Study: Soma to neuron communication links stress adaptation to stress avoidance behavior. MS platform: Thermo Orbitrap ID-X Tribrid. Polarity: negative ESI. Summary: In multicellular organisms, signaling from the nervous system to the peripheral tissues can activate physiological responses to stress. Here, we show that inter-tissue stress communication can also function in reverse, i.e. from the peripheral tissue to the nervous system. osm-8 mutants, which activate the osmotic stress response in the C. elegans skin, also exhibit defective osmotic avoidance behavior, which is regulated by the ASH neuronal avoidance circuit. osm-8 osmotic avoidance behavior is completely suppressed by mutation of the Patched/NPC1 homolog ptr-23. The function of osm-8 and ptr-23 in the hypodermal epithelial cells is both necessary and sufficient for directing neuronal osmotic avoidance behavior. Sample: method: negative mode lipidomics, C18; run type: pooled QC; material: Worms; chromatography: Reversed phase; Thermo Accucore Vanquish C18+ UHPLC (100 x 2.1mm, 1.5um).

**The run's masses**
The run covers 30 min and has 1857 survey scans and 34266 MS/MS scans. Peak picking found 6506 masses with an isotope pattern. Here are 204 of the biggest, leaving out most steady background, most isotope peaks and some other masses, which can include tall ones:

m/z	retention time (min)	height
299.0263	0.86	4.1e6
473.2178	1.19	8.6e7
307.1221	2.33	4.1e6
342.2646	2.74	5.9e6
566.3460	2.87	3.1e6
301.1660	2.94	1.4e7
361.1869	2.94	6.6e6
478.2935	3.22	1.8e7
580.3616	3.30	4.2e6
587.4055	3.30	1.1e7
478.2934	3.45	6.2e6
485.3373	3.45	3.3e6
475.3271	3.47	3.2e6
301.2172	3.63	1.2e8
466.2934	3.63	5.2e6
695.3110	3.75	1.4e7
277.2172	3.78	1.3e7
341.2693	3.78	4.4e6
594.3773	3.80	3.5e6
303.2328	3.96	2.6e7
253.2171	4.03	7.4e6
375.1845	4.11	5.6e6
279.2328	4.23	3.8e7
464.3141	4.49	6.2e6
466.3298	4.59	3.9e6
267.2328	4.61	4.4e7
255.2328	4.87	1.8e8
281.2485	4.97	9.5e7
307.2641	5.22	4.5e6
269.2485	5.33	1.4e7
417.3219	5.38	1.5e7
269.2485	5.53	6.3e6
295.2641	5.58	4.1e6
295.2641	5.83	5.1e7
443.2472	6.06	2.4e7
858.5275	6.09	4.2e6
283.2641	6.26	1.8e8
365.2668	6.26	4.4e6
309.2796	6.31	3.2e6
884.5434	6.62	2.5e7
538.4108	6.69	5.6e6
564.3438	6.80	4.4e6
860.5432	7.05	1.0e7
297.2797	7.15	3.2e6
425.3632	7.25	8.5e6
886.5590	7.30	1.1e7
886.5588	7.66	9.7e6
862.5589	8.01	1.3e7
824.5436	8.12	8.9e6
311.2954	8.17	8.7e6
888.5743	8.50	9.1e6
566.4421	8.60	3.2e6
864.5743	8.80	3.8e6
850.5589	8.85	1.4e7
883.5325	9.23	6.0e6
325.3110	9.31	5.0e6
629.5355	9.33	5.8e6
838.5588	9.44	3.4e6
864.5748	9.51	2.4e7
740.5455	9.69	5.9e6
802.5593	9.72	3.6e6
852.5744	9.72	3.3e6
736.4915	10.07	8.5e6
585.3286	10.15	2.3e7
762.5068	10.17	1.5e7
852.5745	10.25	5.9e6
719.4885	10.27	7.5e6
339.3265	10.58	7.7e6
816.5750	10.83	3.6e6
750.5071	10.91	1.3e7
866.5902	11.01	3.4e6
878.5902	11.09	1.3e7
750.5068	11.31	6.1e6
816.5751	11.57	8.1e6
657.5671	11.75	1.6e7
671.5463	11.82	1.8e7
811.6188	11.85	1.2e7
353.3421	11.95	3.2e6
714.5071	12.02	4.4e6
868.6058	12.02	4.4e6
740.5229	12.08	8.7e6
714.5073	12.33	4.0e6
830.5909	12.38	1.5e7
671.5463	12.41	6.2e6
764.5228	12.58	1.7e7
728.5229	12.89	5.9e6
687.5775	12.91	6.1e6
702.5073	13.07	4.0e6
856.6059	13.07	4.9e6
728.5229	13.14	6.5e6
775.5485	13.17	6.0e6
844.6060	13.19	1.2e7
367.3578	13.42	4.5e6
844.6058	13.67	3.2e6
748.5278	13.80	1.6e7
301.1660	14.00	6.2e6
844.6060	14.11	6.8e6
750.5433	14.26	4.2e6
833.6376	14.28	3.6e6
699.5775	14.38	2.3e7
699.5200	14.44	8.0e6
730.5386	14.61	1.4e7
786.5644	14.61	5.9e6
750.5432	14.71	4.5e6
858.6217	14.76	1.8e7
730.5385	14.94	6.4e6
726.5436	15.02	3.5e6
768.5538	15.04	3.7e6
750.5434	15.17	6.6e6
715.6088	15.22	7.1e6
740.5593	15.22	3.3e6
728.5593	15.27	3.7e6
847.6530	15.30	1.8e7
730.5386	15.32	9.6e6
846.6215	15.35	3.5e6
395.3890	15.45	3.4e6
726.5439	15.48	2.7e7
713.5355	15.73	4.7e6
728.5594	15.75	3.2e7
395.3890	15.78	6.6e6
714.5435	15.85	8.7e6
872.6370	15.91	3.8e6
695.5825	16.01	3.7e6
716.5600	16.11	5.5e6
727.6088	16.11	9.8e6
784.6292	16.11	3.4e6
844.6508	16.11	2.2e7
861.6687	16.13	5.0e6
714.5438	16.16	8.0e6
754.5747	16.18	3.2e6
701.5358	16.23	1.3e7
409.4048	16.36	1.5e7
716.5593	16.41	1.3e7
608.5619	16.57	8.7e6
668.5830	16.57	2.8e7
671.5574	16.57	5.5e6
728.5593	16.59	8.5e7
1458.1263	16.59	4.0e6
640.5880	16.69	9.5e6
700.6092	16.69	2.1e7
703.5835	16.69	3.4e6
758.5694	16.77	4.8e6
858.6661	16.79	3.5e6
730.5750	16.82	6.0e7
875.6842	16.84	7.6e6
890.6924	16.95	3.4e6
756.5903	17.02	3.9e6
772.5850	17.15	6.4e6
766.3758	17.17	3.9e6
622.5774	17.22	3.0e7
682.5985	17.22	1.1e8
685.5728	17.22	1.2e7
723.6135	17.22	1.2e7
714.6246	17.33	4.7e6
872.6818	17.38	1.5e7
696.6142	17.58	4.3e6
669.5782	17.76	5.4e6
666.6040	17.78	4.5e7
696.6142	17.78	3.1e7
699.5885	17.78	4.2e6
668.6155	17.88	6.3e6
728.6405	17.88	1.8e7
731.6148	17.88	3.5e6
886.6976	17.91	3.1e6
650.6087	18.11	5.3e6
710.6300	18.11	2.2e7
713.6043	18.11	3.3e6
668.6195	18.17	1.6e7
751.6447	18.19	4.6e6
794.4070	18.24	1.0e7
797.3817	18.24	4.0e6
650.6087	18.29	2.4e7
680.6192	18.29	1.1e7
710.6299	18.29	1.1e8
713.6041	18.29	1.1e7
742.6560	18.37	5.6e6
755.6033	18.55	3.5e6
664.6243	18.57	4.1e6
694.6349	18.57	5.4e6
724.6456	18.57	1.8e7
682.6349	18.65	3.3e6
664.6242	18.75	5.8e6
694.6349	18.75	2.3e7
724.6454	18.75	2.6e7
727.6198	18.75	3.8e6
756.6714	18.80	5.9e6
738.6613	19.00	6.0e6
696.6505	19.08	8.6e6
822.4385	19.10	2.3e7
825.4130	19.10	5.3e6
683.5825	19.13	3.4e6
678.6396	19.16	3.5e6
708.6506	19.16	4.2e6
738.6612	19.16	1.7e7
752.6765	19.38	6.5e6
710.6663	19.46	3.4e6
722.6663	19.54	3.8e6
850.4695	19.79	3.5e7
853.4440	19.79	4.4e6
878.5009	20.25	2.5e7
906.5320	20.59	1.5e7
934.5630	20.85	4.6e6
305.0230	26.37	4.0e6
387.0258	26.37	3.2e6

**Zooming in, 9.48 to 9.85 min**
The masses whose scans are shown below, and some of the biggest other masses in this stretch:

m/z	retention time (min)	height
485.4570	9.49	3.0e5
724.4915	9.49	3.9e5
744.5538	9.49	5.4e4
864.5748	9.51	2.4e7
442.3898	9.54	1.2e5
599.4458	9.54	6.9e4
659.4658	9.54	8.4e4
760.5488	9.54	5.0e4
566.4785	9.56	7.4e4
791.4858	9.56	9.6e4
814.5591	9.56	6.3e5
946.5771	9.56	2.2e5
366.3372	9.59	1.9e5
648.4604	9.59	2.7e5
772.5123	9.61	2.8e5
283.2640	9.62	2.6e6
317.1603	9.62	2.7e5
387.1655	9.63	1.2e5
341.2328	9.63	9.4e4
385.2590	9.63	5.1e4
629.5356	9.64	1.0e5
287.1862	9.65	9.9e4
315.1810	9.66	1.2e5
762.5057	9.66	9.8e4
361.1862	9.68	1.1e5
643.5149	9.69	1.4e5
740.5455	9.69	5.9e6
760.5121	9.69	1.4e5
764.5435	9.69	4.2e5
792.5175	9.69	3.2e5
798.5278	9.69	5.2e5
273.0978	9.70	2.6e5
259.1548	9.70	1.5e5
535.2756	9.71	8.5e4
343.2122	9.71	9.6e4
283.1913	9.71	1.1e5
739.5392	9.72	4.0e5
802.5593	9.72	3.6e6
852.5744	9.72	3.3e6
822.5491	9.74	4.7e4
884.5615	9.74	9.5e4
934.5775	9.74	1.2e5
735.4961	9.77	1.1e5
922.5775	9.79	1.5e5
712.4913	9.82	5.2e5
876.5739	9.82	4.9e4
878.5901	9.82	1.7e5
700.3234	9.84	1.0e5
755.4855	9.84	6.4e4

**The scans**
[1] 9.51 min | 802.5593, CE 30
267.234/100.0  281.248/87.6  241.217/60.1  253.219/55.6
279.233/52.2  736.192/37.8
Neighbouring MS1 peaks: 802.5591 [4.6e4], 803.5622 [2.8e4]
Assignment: C43H81NO10P-; most likely C41H78NO8P as [M+CH3COO]-. No structure assigned. Class: Glycerophospholipids.
Peak formulas, by exact mass: 241.217 = C15H29O2-; 267.234 = C17H31O2-; 279.233 = C18H31O2-; 281.248 = C18H33O2-

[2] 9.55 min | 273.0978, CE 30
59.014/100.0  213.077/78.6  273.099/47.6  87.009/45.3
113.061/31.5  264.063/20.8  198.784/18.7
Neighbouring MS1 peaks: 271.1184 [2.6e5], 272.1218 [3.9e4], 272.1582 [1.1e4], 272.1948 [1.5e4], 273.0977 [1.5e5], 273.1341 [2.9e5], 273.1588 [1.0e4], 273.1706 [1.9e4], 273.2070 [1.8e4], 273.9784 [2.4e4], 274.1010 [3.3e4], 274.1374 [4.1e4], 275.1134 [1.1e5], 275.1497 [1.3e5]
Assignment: Ion formula C12H17O7-; adduct and structure open.
Peak formulas, by exact mass: 59.014 = C2H3O2-; 87.009 = C3H3O3-; 113.061 = C6H9O2-; 213.077 = C10H13O5-; 273.099 = C12H17O7- precursor

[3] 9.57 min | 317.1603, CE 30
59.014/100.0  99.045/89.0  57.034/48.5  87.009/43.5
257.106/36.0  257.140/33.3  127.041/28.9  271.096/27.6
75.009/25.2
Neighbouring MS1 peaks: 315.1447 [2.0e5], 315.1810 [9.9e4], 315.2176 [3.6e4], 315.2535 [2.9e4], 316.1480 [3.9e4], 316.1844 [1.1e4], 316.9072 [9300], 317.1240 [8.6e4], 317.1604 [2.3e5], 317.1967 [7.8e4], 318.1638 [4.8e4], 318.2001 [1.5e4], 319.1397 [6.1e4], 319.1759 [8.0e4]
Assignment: Ion formula C15H25O7-; adduct and structure open.
Peak formulas, by exact mass: 57.034 = C3H5O-; 59.014 = C2H3O2-; 75.009 = C2H3O3-; 87.009 = C3H3O3-; 99.045 = C5H7O2-; 127.041 = C6H7O3-; 257.140 = C13H21O5-

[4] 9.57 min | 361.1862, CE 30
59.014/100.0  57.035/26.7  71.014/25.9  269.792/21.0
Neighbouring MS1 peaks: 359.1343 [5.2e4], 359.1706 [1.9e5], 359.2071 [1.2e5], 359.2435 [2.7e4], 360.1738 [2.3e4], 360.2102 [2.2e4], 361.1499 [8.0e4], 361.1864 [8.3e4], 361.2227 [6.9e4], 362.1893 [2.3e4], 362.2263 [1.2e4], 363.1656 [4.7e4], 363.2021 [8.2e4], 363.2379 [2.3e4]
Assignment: Ion formula C17H29O8-; adduct and structure open.
Peak formulas, by exact mass: 57.035 = C3H5O-; 59.014 = C2H3O2-; 71.014 = C3H3O2-

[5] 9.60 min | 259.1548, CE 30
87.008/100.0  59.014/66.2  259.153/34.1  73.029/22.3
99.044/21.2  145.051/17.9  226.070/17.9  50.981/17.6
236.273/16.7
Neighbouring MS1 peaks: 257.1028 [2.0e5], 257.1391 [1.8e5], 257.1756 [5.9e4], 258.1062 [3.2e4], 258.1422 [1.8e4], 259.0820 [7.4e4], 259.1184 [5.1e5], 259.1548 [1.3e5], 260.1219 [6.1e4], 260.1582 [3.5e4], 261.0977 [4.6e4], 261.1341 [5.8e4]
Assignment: Ion formula C13H23O5-; adduct and structure open.
Peak formulas, by exact mass: 59.014 = C2H3O2-; 73.029 = C3H5O2-; 87.008 = C3H3O3-; 99.044 = C5H7O2-; 145.051 = C6H9O4-; 259.153 = C13H23O5- precursor

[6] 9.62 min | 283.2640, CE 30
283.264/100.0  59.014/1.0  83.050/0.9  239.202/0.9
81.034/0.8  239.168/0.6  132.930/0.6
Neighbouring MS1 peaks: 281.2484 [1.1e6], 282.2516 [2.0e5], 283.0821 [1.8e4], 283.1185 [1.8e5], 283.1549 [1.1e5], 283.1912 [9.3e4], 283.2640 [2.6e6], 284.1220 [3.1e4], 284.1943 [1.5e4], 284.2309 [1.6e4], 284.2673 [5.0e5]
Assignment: Ion formula C18H35O2-; adduct and structure open. Possibly formed in the source.
Peak formulas, by exact mass: 59.014 = C2H3O2-; 81.034 = C5H5O-; 83.050 = C5H7O-; 239.202 = C15H27O2-; 283.264 = C18H35O2- precursor

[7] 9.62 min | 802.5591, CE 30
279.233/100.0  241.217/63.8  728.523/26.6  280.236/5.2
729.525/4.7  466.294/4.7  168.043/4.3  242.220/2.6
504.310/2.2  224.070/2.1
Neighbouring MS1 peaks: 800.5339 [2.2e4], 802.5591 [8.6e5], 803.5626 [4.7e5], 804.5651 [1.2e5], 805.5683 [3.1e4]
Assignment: The fragments point to phosphatidylcholine: PC 15:0_18:2, C41H78NO8P, [M+CH3COO]-.
Peak formulas, by exact mass: 168.043 = C4H11NO4P-; 241.217 = C15H29O2-; 279.233 = C18H31O2-; 466.294 = C22H45NO7P-; 728.523 = C40H75NO8P-

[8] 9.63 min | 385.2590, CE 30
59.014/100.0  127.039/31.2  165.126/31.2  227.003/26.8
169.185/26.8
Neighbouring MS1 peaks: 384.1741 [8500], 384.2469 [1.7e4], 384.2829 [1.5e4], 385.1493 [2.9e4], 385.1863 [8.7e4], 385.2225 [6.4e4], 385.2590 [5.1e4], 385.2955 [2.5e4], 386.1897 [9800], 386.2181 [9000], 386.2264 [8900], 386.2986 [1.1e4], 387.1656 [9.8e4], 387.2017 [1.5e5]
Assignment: Best ion formula, uncertain: C21H37O6-. The spectrum may be mixed.
Peak formulas, by exact mass: 59.014 = C2H3O2-; 127.039 = C6H7O3-

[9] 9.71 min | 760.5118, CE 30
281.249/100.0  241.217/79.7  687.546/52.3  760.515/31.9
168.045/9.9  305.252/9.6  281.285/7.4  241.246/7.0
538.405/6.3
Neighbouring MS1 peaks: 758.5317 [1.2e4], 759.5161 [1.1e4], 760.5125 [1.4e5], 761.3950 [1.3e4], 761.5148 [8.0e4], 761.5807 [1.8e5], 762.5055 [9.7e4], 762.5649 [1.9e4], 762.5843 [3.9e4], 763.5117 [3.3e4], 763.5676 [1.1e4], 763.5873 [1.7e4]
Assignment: Tentatively the lipid PE 34:2 (C39H74NO8P, [M+HCOO]-).
Peak formulas, by exact mass: 168.045 = C11H6NO-; 241.217 = C15H29O2-; 281.249 = C18H33O2-; 281.285 = C19H37O-; 760.515 = C40H75NO10P- precursor

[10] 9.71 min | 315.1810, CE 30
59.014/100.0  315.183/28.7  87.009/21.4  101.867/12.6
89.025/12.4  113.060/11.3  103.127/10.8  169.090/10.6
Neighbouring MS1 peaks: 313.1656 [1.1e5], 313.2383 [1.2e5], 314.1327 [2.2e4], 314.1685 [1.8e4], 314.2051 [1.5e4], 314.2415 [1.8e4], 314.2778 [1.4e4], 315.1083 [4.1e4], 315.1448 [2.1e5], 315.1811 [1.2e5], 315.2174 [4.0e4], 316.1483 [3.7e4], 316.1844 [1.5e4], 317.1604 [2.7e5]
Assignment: Best ion formula, uncertain: C16H27O6-. The spectrum may be mixed.
Peak formulas, by exact mass: 59.014 = C2H3O2-; 87.009 = C3H3O3-; 89.025 = C3H5O3-; 113.060 = C6H9O2-; 315.183 = C16H27O6- precursor

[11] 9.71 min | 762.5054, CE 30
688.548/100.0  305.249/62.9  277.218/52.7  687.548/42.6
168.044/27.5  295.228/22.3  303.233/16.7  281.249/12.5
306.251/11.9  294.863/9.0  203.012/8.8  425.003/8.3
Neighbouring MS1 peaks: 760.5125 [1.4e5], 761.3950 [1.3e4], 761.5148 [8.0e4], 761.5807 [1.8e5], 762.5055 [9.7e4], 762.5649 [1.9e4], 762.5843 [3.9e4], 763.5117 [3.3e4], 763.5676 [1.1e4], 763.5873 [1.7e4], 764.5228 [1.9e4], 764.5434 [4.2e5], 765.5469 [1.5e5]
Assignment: Ion formula C43H73NO8P-; adduct and structure open. Class: Glycerophospholipids.
Peak formulas, by exact mass: 168.044 = C4H11NO4P-; 203.012 = C7H8O5P-; 281.249 = C18H33O2-; 295.228 = C18H31O3-; 303.233 = C20H31O2-; 305.249 = C20H33O2-

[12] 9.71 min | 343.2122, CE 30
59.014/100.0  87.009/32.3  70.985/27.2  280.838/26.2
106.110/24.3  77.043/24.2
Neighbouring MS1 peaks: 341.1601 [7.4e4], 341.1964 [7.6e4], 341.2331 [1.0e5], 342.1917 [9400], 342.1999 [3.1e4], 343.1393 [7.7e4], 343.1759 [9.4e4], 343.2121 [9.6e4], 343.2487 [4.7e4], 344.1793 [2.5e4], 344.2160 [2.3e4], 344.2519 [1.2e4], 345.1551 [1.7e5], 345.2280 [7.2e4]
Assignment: Best ion formula, uncertain: C18H31O6-. The spectrum may be mixed.
Peak formulas, by exact mass: 59.014 = C2H3O2-; 87.009 = C3H3O3-

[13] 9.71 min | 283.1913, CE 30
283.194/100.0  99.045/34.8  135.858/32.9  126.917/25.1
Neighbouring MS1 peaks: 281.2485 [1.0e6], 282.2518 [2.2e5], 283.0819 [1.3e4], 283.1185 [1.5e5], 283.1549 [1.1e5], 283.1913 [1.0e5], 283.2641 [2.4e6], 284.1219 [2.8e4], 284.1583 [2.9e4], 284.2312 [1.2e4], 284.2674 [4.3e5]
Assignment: Best ion formula, uncertain: C16H27O4-. The spectrum may be mixed.

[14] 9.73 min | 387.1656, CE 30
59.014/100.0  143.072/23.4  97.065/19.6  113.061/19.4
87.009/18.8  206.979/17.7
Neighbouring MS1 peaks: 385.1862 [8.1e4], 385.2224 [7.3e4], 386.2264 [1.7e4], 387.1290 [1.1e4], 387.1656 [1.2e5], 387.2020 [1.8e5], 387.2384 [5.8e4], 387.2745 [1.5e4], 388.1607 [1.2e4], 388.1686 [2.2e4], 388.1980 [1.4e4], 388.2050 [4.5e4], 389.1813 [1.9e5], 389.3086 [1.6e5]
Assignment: Best ion formula, uncertain: C18H27O9-. The spectrum may be mixed.
Peak formulas, by exact mass: 59.014 = C2H3O2-; 87.009 = C3H3O3-; 97.065 = C6H9O-; 113.061 = C6H9O2-

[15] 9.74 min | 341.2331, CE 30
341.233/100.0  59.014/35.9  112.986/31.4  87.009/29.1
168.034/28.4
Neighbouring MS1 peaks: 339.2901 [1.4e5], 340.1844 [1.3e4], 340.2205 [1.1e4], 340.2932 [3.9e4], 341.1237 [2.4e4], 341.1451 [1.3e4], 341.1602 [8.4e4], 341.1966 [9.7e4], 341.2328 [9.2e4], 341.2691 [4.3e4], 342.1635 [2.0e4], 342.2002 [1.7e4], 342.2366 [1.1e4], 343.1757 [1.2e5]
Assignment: Best ion formula, uncertain: C19H33O5-. The spectrum may be mixed.
Peak formulas, by exact mass: 59.014 = C2H3O2-; 87.009 = C3H3O3-; 341.233 = C19H33O5- precursor

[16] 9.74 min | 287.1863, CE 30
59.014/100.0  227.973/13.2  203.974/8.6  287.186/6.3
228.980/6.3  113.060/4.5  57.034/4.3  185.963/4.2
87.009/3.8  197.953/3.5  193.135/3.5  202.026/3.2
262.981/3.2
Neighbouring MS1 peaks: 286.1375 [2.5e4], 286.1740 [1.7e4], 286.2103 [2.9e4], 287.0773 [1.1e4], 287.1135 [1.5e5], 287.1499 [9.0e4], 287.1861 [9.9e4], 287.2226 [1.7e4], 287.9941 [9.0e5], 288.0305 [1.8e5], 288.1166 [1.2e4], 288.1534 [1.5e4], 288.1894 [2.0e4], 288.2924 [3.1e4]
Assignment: Best ion formula, uncertain: C15H27O5-. Another ion of the same compound would help confirm this. The spectrum may be mixed.
Peak formulas, by exact mass: 57.034 = C3H5O-; 59.014 = C2H3O2-; 113.060 = C6H9O2-; 287.186 = C15H27O5- precursor

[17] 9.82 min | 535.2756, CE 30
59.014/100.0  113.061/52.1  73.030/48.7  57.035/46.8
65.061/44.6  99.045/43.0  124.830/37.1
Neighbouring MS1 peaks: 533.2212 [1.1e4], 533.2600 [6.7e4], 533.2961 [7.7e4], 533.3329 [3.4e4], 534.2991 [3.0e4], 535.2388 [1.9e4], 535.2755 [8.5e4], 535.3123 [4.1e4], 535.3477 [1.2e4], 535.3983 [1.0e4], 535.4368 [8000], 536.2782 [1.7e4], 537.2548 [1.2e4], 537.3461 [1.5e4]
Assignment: Best ion formula, uncertain: C25H43O12-. Another ion of the same compound would help confirm this. The spectrum may be mixed.
Peak formulas, by exact mass: 57.035 = C3H5O-; 59.014 = C2H3O2-; 73.030 = C3H5O2-; 99.045 = C5H7O2-; 113.061 = C6H9O2-

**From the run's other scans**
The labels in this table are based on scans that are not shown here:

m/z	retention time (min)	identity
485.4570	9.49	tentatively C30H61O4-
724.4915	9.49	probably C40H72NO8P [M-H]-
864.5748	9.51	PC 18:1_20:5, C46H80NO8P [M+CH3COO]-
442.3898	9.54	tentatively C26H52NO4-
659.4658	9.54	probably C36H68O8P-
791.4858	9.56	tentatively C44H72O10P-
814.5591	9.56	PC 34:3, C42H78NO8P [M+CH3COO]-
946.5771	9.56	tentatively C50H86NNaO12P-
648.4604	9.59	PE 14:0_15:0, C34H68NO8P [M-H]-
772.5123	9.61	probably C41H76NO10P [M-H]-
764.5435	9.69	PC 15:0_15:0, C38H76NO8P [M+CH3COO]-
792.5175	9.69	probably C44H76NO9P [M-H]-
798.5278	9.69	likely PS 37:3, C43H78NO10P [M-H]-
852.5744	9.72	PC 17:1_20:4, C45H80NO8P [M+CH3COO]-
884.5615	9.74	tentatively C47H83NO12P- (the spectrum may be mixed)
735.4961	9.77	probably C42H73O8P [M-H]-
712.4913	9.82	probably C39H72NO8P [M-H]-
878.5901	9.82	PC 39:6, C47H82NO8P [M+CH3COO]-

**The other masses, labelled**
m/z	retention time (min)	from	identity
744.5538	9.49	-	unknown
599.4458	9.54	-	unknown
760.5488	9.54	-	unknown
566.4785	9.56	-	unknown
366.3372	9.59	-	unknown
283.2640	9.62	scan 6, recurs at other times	C18H35O2- (perhaps background, or a peak's tail)
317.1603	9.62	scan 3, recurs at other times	C15H25O7- (perhaps background, or a peak's tail)
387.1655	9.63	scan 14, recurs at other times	tentatively C18H27O9- (the spectrum may be mixed) (perhaps background, or a peak's tail)
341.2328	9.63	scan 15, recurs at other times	tentatively C19H33O5- (the spectrum may be mixed) (perhaps background, or a peak's tail)
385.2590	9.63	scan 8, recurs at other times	tentatively C21H37O6- (the spectrum may be mixed) (perhaps background, or a peak's tail)
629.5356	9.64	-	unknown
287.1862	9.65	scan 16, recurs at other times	tentatively C15H27O5- (the spectrum may be mixed) (perhaps background, or a peak's tail)
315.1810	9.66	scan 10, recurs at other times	tentatively C16H27O6- (the spectrum may be mixed) (perhaps background, or a peak's tail)
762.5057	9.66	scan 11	C43H73NO8P-
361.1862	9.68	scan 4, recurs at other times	C17H29O8- (perhaps background, or a peak's tail)
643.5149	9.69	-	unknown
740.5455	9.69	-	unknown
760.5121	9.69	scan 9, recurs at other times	tentatively PE 34:2, C39H74NO8P [M+HCOO]- (perhaps background, or a peak's tail)
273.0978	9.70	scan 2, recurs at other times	C12H17O7- (perhaps background, or a peak's tail)
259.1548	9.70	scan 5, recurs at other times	C13H23O5- (perhaps background, or a peak's tail)
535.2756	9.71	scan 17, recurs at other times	tentatively C25H43O12- (the spectrum may be mixed) (perhaps background, or a peak's tail)
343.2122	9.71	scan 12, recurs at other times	tentatively C18H31O6- (the spectrum may be mixed) (perhaps background, or a peak's tail)
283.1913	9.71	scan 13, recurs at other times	tentatively C16H27O4- (the spectrum may be mixed) (perhaps background, or a peak's tail)
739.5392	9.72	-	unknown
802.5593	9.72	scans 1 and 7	PC 15:0_18:2, C41H78NO8P [M+CH3COO]-
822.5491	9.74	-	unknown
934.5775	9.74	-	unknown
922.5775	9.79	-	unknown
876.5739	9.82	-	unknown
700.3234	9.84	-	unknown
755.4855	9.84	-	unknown